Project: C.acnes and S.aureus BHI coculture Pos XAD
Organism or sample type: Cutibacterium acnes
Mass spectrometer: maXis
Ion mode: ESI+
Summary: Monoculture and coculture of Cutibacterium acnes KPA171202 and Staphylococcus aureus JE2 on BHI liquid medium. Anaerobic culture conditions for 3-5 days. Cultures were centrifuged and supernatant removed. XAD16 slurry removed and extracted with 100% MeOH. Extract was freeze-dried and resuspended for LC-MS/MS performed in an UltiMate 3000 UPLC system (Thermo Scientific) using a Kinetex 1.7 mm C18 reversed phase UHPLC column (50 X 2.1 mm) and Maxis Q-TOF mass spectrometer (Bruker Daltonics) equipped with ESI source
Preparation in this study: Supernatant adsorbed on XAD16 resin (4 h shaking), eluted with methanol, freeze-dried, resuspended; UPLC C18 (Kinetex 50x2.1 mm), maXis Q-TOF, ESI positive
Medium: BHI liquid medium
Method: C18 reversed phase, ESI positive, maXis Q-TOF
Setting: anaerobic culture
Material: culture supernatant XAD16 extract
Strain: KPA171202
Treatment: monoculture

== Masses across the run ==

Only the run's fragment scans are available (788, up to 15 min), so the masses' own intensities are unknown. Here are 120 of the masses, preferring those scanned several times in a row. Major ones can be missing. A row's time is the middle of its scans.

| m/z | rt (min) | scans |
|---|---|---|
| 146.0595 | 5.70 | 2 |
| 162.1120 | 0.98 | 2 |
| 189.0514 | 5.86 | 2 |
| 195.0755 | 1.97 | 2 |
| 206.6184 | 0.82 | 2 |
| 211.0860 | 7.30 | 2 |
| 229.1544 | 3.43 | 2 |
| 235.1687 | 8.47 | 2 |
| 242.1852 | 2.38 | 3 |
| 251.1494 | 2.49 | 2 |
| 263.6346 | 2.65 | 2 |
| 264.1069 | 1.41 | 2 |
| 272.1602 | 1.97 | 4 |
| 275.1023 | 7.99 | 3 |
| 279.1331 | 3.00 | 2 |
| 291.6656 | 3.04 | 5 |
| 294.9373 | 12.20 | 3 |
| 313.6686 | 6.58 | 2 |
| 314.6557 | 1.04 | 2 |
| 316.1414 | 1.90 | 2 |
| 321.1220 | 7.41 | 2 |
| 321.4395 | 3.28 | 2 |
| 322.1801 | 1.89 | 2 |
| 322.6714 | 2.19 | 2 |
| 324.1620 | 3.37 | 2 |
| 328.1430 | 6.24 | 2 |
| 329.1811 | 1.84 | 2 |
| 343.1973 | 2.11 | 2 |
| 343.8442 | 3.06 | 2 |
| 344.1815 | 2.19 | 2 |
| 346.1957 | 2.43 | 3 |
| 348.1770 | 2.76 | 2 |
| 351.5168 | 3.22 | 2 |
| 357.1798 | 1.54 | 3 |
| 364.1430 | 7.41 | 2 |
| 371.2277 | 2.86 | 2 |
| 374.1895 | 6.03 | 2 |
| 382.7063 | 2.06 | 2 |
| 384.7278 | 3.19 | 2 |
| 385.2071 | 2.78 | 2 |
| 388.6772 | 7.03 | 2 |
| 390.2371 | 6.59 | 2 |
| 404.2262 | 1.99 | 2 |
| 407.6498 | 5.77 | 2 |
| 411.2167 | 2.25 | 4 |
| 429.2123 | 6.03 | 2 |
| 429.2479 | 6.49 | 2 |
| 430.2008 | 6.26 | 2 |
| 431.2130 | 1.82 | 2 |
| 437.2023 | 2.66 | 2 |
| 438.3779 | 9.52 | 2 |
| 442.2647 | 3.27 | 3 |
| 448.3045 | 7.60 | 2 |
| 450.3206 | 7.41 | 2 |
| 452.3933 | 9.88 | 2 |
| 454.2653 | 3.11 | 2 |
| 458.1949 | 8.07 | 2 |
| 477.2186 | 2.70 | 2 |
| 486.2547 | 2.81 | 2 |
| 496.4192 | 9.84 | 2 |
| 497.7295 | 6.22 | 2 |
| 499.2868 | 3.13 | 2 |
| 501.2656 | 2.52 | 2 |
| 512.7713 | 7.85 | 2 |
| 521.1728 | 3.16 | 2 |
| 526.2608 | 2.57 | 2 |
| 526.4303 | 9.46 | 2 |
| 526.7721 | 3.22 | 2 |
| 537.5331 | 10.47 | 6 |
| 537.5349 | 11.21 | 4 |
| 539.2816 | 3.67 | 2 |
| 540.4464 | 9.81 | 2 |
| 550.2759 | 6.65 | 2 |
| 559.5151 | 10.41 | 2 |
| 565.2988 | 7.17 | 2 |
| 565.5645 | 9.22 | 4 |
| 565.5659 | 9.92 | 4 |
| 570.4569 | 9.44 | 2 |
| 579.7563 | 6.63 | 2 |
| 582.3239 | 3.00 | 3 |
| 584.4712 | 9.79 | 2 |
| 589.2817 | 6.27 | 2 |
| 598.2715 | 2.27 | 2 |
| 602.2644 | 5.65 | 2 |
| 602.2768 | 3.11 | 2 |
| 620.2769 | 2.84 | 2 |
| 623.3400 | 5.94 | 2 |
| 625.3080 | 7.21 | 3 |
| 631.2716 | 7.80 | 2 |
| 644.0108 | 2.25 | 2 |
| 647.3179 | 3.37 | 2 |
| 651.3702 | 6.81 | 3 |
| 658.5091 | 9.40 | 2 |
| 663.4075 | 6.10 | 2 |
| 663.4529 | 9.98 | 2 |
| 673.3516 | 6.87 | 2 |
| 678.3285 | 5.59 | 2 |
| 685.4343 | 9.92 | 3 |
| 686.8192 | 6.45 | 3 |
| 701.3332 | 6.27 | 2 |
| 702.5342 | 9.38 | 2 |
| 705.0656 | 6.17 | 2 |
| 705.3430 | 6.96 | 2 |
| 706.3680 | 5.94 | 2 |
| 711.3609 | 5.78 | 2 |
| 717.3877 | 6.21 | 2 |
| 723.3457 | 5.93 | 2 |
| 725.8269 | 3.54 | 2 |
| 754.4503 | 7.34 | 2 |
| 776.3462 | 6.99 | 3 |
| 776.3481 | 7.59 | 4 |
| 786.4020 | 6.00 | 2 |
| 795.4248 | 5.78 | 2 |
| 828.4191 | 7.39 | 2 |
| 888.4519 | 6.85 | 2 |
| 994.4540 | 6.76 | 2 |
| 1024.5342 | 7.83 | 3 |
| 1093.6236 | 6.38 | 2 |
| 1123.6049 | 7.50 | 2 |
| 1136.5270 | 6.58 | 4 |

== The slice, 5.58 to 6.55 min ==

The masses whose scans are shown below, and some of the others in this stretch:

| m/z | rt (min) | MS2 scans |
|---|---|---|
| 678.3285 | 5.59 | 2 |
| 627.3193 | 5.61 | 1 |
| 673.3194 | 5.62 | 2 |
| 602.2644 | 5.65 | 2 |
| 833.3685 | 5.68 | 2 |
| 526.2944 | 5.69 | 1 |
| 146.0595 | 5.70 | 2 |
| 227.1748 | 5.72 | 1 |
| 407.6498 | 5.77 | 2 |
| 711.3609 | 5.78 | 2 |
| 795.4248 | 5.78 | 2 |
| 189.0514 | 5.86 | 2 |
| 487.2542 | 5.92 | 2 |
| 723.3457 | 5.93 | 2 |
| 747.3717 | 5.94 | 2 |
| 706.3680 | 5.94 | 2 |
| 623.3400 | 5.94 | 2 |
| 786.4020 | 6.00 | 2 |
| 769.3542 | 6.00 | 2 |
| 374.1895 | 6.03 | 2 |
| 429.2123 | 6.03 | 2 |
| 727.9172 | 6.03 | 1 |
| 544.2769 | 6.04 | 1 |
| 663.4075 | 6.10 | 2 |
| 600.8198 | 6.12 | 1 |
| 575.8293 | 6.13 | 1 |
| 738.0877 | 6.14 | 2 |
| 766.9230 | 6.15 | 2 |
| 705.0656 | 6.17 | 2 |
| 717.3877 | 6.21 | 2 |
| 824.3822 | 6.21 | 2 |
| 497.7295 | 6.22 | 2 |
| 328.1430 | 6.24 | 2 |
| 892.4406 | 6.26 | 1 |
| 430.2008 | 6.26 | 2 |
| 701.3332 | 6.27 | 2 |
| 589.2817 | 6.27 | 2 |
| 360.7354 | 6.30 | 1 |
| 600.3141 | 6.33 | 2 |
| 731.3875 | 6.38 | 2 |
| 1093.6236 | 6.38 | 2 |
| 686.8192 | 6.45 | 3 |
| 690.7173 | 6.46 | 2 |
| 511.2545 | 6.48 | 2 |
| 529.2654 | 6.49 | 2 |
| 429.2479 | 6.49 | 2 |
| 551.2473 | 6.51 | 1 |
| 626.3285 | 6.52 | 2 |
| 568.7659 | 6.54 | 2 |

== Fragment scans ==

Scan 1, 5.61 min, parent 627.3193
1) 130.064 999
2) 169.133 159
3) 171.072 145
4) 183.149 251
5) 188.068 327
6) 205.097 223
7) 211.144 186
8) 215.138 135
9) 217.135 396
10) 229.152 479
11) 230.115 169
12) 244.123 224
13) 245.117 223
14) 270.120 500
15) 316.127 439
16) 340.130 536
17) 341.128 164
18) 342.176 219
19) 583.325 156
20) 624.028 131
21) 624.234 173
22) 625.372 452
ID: Low-mass fragments fit 130.064 C9H8N+. Formula: undetermined. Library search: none.

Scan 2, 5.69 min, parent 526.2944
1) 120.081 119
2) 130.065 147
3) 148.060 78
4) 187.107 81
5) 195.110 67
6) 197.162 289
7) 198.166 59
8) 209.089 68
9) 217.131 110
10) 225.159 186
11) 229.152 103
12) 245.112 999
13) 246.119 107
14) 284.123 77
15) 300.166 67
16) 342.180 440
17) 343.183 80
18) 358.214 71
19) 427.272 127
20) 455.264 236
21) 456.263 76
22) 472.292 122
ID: Low-mass fragments fit 130.065 C9H8N+, 120.081 C8H10N+. Formula: undetermined. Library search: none.

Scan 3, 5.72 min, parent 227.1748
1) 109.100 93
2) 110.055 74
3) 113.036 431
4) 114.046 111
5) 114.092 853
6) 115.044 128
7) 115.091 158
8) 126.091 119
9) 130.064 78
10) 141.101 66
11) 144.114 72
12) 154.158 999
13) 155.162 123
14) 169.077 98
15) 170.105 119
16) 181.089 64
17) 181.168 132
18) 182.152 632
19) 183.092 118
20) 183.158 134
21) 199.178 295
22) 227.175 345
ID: Best ion formula, uncertain: C12H23N2O2+. The call may need more than this one scan. (p = 0.81).
Fragment ions: 109.100: C8H13+; 114.046: C9H6+•; 114.092: C6H12NO+; 126.091: C7H12NO+; 154.158: C10H20N+ loss of C2H3NO2; 227.175: precursor

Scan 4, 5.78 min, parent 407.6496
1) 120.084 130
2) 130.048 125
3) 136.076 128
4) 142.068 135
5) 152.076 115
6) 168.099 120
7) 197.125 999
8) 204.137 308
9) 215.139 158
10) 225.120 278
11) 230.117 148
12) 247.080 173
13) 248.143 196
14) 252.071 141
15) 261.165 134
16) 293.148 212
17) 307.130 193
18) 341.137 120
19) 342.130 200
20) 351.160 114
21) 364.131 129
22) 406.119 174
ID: Low-mass fragments fit 136.076 C8H10NO+. Formula: undetermined. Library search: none.

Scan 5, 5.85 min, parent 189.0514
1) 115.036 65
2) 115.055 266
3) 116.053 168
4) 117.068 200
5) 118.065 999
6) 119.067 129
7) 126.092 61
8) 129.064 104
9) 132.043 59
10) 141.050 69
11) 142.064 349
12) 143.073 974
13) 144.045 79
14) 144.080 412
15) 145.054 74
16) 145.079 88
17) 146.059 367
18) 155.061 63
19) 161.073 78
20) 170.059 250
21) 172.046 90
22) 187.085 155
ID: Formula: undetermined. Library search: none.

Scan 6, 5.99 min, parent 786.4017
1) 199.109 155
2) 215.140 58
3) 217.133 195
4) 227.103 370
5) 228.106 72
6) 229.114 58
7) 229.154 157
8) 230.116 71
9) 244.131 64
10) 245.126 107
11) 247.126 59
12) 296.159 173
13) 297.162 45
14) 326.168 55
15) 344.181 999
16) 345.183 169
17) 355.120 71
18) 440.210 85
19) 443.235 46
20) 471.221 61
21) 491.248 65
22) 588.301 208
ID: Likely formula C38H55N7O11 ([M+H]+, ion C38H56N7O11+). (p = 0.80).
Fragment ions: 199.109: C12H13N3+•; 215.140: C10H19N2O3+; 217.133: C13H17N2O+; 229.114: C5H17N4O6+; 229.154: C11H21N2O3+

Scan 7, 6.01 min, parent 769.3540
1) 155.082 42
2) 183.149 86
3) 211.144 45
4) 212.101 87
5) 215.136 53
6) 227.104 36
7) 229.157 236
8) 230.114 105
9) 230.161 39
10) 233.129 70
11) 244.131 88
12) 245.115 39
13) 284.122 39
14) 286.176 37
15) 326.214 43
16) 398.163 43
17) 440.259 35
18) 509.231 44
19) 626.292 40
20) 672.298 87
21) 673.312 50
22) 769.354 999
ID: Likely formula C39H50N6O9 ([M+Na]+, ion C39H50N6NaO9+). This ion alone may not settle the call. (p = 0.73).
Fragment ions: 183.149: C10H19N2O+; 215.136: C8H20N2NaO3+; 326.214: C13H29N5NaO3+; 769.354: precursor

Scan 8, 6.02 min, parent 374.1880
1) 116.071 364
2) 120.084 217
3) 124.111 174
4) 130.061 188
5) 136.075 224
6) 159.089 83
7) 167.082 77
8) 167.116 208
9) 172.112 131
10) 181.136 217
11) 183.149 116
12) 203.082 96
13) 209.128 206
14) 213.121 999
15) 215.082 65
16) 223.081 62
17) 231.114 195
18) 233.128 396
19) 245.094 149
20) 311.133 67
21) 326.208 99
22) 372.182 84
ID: Low-mass fragments fit 172.112 C12H14N+, 124.111 C8H14N+, 116.071 C5H10NO2+. Formula: undetermined. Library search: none.

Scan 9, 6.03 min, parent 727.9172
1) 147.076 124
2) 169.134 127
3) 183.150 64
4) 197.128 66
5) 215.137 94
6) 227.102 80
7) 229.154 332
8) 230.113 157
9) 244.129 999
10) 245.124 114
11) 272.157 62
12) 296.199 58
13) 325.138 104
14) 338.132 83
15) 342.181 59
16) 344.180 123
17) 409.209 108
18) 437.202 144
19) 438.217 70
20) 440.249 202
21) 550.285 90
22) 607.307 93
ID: Low-mass fragments fit 169.134 C9H17N2O+, 147.076 C5H11N2O3+. Formula: undetermined. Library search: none.

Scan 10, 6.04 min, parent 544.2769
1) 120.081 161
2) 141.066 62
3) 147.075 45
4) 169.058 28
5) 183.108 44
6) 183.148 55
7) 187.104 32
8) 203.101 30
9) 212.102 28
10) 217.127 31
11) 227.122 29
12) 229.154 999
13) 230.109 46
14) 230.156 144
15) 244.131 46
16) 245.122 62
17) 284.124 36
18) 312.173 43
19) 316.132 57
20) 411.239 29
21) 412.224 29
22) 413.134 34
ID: Likely formula C27H37N5O7 ([M+H]+, ion C27H38N5O7+). (p = 0.77).
Fragment ions: 120.081: C8H10N+; 141.066: C6H9N2O2+; 147.075: C5H11N2O3+; 183.108: C4H15N4O4+; 183.148: C10H19N2O+; 229.154: C11H21N2O3+; 245.122: C9H17N4O4+; 312.173: C11H26N3O7+

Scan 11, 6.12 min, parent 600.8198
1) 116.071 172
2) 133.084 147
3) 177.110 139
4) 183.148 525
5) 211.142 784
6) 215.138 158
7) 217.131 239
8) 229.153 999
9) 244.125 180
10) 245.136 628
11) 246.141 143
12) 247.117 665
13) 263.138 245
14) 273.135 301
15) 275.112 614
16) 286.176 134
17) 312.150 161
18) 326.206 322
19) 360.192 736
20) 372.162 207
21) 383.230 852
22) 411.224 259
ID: Low-mass fragments fit 116.071 C5H10NO2+. Formula: undetermined. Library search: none.

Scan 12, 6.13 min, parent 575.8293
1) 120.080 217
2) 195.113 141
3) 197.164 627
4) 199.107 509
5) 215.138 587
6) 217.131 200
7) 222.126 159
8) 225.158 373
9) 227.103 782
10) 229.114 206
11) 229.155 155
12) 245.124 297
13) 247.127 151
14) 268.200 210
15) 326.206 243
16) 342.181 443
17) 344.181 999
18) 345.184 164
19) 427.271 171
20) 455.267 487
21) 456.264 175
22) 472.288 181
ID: Formula: undetermined. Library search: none.

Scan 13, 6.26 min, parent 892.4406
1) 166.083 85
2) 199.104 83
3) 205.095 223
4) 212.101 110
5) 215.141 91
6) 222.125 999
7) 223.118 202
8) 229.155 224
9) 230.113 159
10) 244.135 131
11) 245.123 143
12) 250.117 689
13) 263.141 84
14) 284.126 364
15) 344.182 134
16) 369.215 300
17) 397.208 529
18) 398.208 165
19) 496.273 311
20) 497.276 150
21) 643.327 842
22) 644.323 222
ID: Formula: undetermined. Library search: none.

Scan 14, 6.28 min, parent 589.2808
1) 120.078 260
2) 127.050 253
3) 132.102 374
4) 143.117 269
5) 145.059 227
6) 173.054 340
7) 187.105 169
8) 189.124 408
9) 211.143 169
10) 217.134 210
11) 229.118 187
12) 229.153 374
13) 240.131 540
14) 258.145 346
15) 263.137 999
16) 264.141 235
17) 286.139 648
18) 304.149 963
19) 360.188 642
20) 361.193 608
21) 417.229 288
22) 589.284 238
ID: Low-mass fragments fit 145.059 C5H9N2O3+, 132.102 C6H14NO2+. Formula: undetermined. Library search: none.

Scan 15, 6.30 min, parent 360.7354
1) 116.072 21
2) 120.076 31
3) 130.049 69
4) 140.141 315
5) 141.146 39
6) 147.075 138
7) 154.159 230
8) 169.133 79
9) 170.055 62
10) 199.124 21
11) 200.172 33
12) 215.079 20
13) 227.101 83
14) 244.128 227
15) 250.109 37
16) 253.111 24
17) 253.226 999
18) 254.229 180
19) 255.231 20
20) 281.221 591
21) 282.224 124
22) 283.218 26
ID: Low-mass fragments fit 154.159 C10H20N+, 147.075 C5H11N2O3+, 130.049 C5H8NO3+. Formula: undetermined. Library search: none.

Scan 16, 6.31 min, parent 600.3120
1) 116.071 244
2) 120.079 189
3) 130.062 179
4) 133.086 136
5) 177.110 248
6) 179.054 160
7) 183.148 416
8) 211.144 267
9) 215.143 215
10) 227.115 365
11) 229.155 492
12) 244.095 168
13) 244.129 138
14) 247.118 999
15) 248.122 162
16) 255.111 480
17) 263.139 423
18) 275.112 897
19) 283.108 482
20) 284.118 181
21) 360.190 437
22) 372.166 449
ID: Best ion formula, uncertain: C29H42N7O7+. (p = 0.51).
Fragment ions: 116.071: C5H10NO2+; 179.054: C6H11O6+; 183.148: C10H19N2O+; 211.144: C11H19N2O2+; 215.143: C15H19O+; 229.155: C11H21N2O3+; 255.111: C15H15N2O2+; 263.139: C14H19N2O3+; 283.108: C16H15N2O3+; 372.166: C18H22N5O4+

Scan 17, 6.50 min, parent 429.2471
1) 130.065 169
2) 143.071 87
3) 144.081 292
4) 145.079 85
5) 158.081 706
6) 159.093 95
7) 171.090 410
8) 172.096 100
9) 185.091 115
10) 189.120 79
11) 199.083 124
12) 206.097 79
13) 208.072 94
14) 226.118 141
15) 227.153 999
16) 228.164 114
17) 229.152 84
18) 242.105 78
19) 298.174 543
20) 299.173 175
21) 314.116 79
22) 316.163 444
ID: Likely formula C23H32N4O4 ([M+H]+, ion C23H33N4O4+). (p = 0.79).
Fragment ions: 130.065: C9H8N+; 143.071: C7H11O3+; 144.081: C10H10N+; 158.081: C7H12NO3+; 171.090: C11H11N2+; 185.091: C8H13N2O3+; 199.083: C7H11N4O3+; 206.097: C15H12N+; 226.118: C10H16N3O3+; 227.153: C15H19N2+; 298.174: C14H24N3O4+; 299.173: C18H23N2O2+; 316.163: C17H22N3O3+

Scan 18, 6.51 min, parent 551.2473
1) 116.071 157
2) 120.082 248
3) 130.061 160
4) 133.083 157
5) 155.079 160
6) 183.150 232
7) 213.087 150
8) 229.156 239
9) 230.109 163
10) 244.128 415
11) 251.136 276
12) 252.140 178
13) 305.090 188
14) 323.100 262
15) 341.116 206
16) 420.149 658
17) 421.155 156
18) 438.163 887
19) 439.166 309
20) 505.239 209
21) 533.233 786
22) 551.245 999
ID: Likely formula C27H36N4O7 ([M+Na]+, ion C27H36N4NaO7+). A better scan would help confirm this. (p = 0.77).
Fragment ions: 116.071: C5H10NO2+; 130.061: C4H8N3O2+; 155.079: C5H12N2NaO2+; 183.150: C10H19N2O+; 229.156: C14H22NaO+; 420.149: C21H23N3NaO5+; 505.239: C26H34N4NaO5+ loss of CH2O2; 533.233: C27H34N4NaO6+ loss of H2O; 551.245: precursor

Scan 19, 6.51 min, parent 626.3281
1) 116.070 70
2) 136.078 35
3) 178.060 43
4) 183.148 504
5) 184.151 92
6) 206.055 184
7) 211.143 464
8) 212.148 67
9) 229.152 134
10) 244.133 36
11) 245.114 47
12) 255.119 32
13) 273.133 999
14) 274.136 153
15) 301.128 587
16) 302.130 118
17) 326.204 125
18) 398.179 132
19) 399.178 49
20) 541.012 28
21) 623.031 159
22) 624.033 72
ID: Likely formula C31H43N7O7 ([M+H]+, ion C31H44N7O7+). (p = 0.85).
Fragment ions: 116.070: C5H10NO2+; 178.060: C8H8N3O2+; 183.148: C10H19N2O+; 206.055: C9H8N3O3+; 211.143: C11H19N2O2+

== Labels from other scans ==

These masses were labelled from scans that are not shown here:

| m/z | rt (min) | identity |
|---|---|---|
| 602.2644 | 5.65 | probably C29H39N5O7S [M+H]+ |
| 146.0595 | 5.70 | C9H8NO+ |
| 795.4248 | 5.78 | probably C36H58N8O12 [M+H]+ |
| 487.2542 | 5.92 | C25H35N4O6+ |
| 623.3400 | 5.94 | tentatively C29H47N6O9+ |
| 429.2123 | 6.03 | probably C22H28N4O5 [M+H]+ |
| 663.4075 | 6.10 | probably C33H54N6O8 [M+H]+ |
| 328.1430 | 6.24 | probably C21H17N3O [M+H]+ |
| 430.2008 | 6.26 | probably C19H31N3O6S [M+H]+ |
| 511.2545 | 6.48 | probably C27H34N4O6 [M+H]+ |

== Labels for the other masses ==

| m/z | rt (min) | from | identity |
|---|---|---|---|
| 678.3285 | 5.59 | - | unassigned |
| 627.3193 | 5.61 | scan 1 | unassigned |
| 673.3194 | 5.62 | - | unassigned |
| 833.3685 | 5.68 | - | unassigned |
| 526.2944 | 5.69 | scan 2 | unassigned |
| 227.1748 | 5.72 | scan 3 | tentatively C12H23N2O2+ |
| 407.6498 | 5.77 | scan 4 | unassigned |
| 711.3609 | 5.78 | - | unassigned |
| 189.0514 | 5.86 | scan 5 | unassigned |
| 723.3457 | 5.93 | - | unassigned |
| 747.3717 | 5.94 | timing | probably [M+H]+ of the molecule that gives 769.3542 (C39H50N6O9) |
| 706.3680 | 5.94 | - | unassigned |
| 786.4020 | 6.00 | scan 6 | probably C38H55N7O11 [M+H]+ |
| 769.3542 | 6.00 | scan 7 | probably C39H50N6O9 [M+Na]+ |
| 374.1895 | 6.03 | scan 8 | unassigned |
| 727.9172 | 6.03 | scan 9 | unassigned |
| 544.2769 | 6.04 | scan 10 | probably C27H37N5O7 [M+H]+ |
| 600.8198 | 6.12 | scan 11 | unassigned |
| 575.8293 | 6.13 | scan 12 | unassigned |
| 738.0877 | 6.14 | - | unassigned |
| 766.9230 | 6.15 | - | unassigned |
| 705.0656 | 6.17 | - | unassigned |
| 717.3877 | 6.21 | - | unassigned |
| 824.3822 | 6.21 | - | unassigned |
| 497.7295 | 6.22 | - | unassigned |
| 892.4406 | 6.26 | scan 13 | unassigned |
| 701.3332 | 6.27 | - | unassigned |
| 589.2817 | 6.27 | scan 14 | unassigned |
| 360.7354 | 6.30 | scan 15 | unassigned |
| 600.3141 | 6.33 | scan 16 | tentatively C29H42N7O7+ |
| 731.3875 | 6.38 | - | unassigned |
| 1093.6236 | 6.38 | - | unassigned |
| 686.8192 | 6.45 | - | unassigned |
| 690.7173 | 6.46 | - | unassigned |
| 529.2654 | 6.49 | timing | probably [M+H]+ of the molecule that gives 551.2473 (C27H36N4O7) |
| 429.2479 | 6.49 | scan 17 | probably C23H32N4O4 [M+H]+ |
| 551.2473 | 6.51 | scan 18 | probably C27H36N4O7 [M+Na]+ |
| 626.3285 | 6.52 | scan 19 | probably C31H43N7O7 [M+H]+ |
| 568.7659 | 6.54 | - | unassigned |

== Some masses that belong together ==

- At 6.00 min, 2 masses probably come from one molecule, C39H50N6O9: 769.3542 [M+Na]+ and 747.3717 [M+H]+.
- At 6.51 min, 2 masses probably come from one molecule, C27H36N4O7: 551.2473 [M+Na]+ and 529.2654 [M+H]+.